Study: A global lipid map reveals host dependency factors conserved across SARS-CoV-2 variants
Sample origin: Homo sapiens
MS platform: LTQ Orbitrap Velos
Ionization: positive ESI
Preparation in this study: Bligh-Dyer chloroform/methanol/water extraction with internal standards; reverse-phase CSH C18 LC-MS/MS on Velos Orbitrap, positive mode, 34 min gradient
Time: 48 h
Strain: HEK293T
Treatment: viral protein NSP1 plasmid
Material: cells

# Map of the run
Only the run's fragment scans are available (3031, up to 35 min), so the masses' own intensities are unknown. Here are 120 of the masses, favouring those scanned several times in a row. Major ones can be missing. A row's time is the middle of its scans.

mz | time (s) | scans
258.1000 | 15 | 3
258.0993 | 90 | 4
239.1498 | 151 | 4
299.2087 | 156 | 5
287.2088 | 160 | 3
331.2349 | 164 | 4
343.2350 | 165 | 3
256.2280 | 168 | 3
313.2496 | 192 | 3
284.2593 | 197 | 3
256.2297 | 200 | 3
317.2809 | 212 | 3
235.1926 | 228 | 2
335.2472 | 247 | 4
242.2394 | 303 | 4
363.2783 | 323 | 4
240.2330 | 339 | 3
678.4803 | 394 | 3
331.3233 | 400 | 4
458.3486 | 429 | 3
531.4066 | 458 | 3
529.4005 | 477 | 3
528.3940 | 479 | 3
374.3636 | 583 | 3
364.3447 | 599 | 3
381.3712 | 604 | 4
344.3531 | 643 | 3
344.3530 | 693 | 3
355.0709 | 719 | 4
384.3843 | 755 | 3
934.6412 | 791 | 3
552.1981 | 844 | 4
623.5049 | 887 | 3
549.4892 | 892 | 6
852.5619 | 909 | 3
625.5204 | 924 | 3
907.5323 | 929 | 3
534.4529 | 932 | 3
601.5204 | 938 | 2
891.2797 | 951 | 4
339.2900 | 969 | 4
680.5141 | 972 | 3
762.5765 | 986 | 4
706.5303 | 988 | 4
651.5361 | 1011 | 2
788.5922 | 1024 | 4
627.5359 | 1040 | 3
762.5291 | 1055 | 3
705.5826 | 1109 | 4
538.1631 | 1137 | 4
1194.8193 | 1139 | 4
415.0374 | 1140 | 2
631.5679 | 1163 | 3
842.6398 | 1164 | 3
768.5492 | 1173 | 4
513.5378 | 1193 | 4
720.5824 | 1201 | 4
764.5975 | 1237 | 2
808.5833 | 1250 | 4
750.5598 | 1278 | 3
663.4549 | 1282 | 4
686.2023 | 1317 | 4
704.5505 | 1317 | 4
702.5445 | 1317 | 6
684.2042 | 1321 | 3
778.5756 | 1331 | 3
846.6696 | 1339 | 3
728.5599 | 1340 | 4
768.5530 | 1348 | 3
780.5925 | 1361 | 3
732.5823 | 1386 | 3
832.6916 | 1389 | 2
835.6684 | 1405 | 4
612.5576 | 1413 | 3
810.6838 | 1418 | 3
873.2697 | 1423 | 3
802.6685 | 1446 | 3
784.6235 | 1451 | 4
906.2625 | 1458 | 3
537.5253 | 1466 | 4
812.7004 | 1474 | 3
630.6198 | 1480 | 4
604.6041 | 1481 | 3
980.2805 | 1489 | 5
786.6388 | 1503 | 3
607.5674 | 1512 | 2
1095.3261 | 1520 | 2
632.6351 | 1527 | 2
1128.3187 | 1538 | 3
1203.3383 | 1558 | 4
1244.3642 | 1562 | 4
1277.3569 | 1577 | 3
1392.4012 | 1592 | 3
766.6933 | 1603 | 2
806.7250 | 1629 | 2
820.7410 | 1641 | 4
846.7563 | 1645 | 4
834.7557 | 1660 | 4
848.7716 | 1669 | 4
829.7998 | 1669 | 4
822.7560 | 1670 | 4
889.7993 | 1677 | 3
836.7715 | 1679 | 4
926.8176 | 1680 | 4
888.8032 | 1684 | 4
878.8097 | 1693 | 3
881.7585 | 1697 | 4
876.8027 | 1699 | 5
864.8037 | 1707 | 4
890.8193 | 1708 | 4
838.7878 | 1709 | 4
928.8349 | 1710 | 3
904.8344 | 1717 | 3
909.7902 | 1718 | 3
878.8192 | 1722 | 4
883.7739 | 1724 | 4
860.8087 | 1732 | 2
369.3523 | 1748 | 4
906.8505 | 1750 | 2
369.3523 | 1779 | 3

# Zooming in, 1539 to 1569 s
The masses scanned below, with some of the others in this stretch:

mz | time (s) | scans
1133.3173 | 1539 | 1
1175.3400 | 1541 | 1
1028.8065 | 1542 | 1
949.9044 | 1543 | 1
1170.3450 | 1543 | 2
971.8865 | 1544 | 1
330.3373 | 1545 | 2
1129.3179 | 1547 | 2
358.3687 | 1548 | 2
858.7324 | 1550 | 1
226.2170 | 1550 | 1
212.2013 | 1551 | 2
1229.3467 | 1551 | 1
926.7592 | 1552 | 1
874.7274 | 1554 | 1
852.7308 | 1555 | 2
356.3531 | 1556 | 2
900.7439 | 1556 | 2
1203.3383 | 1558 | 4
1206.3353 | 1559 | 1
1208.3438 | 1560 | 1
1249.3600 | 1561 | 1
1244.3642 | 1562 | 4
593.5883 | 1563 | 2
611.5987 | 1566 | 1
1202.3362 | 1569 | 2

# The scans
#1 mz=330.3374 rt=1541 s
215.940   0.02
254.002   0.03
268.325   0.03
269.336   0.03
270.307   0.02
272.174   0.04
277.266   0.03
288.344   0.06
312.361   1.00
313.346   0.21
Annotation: Best ion formula, uncertain: C20H44NO2+. Much of the strong signal is not assigned to this ion.

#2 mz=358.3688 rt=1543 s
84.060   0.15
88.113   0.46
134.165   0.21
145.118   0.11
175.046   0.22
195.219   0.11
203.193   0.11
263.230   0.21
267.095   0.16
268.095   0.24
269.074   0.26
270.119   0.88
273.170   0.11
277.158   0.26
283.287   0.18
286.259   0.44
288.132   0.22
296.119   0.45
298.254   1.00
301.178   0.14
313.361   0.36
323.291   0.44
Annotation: Best ion formula, uncertain: C22H48NO2+. Much of the strong signal is not assigned to this ion.

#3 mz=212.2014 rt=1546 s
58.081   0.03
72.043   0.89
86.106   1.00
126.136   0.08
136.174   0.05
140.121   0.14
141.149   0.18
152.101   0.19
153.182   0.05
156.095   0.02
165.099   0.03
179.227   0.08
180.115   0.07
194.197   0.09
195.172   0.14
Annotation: Best ion formula, uncertain: C13H26NO+. Much of the strong signal is not assigned to this ion.

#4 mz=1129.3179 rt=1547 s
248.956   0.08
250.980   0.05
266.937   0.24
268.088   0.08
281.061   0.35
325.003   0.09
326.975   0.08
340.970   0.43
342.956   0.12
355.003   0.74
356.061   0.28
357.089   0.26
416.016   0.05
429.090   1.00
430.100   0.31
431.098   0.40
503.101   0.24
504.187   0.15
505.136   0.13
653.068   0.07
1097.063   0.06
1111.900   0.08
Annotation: Reads as siloxane background ion. This scan alone may not settle the call. Confidence 0.93.

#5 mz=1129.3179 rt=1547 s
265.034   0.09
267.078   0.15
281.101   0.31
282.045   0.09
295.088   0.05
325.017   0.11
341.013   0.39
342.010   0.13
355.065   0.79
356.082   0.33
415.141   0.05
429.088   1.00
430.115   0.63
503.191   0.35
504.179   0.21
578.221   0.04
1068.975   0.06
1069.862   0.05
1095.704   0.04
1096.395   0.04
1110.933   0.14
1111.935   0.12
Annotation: Reads as siloxane background ion. This scan alone may not settle the call. Confidence 0.93.

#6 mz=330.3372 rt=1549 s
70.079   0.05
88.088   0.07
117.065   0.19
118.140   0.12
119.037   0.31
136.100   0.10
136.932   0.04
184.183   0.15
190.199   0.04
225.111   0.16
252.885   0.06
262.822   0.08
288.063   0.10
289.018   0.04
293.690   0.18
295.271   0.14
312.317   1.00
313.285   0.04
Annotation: Best ion formula, uncertain: C20H44NO2+. Much of the strong signal is not assigned to this ion.

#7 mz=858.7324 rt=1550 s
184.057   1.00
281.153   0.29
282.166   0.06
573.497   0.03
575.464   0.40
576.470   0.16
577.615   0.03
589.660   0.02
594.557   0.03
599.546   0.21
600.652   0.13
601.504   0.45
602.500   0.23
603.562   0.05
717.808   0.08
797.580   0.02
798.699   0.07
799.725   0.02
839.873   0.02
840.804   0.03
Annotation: Best ion formula, uncertain: C50H101NO7P+. This scan alone may not settle the call.

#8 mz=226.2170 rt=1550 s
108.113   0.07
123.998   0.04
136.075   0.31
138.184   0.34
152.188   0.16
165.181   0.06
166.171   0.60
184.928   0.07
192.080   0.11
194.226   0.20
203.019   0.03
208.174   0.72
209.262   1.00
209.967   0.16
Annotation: Best ion formula, uncertain: C14H28NO+. This scan alone may not settle the call. Much of the strong signal is not assigned to this ion.

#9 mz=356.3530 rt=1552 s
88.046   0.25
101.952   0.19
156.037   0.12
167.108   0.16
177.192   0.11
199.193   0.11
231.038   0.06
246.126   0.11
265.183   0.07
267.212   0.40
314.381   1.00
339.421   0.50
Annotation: Composition C22H46NO2+; not identified further. Much of the strong signal is not assigned to this ion.

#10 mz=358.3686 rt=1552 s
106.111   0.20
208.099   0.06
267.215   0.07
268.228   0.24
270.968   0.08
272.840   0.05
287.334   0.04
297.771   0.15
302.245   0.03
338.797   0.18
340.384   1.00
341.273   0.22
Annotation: Best ion formula, uncertain: C22H48NO2+.

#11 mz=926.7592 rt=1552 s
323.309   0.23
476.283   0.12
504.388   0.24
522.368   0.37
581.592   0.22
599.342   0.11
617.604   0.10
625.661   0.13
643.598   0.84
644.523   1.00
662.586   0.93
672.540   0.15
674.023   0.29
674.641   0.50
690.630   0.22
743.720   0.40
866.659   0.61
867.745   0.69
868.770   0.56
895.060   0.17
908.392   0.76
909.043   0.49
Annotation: Best ion formula, uncertain: C54H105NO8P+. This ion alone may not settle the call.

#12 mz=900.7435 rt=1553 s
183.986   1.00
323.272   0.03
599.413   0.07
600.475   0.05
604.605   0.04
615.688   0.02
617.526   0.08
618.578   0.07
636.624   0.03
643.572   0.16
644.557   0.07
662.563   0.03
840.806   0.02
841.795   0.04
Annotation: Best ion formula, uncertain: C52H103NO8P+. This scan alone may not settle the call.

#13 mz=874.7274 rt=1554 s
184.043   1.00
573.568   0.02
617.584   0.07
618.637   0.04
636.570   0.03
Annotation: Composition C50H101NO8P+; not identified further. This scan alone may not settle the call. Confidence 0.98.

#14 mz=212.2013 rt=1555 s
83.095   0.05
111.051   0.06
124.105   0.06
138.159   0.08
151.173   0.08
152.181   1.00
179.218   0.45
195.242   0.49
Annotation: Best ion formula, uncertain: C13H26NO+. Much of the strong signal is not assigned to this ion.

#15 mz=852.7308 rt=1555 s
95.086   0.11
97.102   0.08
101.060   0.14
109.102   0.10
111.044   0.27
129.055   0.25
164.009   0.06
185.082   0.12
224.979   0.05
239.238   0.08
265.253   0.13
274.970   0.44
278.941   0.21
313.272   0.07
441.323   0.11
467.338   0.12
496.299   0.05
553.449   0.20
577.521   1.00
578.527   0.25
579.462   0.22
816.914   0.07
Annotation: Best ion formula, uncertain: C51H98NO8+.
Peak assignments:
  m/z 95.086 C7H11+
  m/z 97.102 C7H13+
  m/z 101.060 C5H9O2+
  m/z 109.102 C8H13+
  m/z 111.044 C6H7O2+
  m/z 129.055 C6H9O3+
  m/z 185.082 C9H13O4+
  m/z 239.238 C16H31O+
  m/z 265.253 C18H33O+
  m/z 441.323 C25H45O6+
  m/z 467.338 C27H47O6+
  m/z 553.449 C33H61O6+
  m/z 577.521 C37H69O4+
  m/z 579.462 C35H63O6+

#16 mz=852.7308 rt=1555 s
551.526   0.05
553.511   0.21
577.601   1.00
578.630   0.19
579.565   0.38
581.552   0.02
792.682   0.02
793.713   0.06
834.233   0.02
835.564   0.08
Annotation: Composition C51H98NO8+; not identified further. This scan alone may not settle the call.

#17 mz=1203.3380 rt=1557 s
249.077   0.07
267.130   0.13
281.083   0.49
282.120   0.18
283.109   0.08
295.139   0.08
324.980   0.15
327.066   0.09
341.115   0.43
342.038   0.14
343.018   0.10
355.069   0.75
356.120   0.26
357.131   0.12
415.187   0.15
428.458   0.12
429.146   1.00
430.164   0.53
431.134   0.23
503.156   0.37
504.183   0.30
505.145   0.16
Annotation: Reads as siloxane background ion. This scan alone may not settle the call. Confidence 0.93.

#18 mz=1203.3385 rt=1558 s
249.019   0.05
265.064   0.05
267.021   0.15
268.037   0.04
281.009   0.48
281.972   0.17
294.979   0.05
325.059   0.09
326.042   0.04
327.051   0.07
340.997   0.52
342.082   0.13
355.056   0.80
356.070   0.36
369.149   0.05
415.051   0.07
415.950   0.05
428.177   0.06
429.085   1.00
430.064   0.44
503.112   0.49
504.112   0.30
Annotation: Reads as siloxane background ion. This scan alone may not settle the call. Confidence 0.93.

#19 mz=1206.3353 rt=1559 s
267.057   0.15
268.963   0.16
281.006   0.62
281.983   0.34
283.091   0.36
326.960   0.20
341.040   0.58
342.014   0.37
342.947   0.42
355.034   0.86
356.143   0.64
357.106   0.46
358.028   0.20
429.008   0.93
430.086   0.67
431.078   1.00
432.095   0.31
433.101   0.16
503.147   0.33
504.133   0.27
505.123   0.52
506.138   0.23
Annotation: Reads as siloxane background ion. This scan alone may not settle the call. Confidence 0.93.

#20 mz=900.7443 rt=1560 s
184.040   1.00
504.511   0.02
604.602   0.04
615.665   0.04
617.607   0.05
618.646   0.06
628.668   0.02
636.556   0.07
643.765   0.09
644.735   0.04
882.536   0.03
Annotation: C52H103NO8P+; most likely C52H102NO8P as [M+H]+. No structure assigned. This scan alone may not settle the call. Confidence 0.81.
Peak assignments:
  m/z 184.040 C11H6NO2+
  m/z 636.556 C39H74NO5+

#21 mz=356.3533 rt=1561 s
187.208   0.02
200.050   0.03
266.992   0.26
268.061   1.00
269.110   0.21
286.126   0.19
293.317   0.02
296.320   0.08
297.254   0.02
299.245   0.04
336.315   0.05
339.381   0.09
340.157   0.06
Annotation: Best ion formula, uncertain: C22H46NO2+. Much of the strong signal is not assigned to this ion.

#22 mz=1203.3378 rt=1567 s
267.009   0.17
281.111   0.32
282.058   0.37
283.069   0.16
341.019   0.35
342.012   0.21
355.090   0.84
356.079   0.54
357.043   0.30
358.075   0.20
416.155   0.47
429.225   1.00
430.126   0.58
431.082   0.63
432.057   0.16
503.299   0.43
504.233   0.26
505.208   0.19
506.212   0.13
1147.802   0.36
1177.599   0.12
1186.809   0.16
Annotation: Reads as siloxane background ion. This scan alone may not settle the call. Confidence 0.93.

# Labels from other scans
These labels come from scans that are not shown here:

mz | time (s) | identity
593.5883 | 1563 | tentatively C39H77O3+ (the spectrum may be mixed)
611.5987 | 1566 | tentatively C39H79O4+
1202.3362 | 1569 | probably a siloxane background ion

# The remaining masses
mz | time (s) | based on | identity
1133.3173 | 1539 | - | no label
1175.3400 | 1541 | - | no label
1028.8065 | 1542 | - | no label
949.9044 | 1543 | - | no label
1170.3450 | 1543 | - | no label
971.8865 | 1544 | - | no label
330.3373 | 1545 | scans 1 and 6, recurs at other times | tentatively C20H44NO2+ (the spectrum may be mixed) (perhaps background, or a peak's tail)
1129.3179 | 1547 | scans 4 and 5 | probably a siloxane background ion
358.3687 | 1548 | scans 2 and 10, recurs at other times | tentatively C22H48NO2+ (the spectrum may be mixed) (perhaps background, or a peak's tail)
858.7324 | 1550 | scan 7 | tentatively C50H101NO7P+
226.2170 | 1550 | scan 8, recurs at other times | tentatively C14H28NO+ (the spectrum may be mixed) (perhaps background, or a peak's tail)
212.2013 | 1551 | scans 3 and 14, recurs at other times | tentatively C13H26NO+ (the spectrum may be mixed) (perhaps background, or a peak's tail)
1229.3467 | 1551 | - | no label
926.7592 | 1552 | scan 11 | tentatively C54H105NO8P+
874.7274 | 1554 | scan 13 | probably C50H101NO8P+
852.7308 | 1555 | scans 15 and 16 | tentatively C51H98NO8+
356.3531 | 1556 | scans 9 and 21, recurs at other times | probably C22H46NO2+ (the spectrum may be mixed) (perhaps background, or a peak's tail)
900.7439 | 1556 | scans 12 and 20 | probably C52H102NO8P [M+H]+
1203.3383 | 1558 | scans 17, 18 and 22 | probably a siloxane background ion
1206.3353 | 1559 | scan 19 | probably a siloxane background ion
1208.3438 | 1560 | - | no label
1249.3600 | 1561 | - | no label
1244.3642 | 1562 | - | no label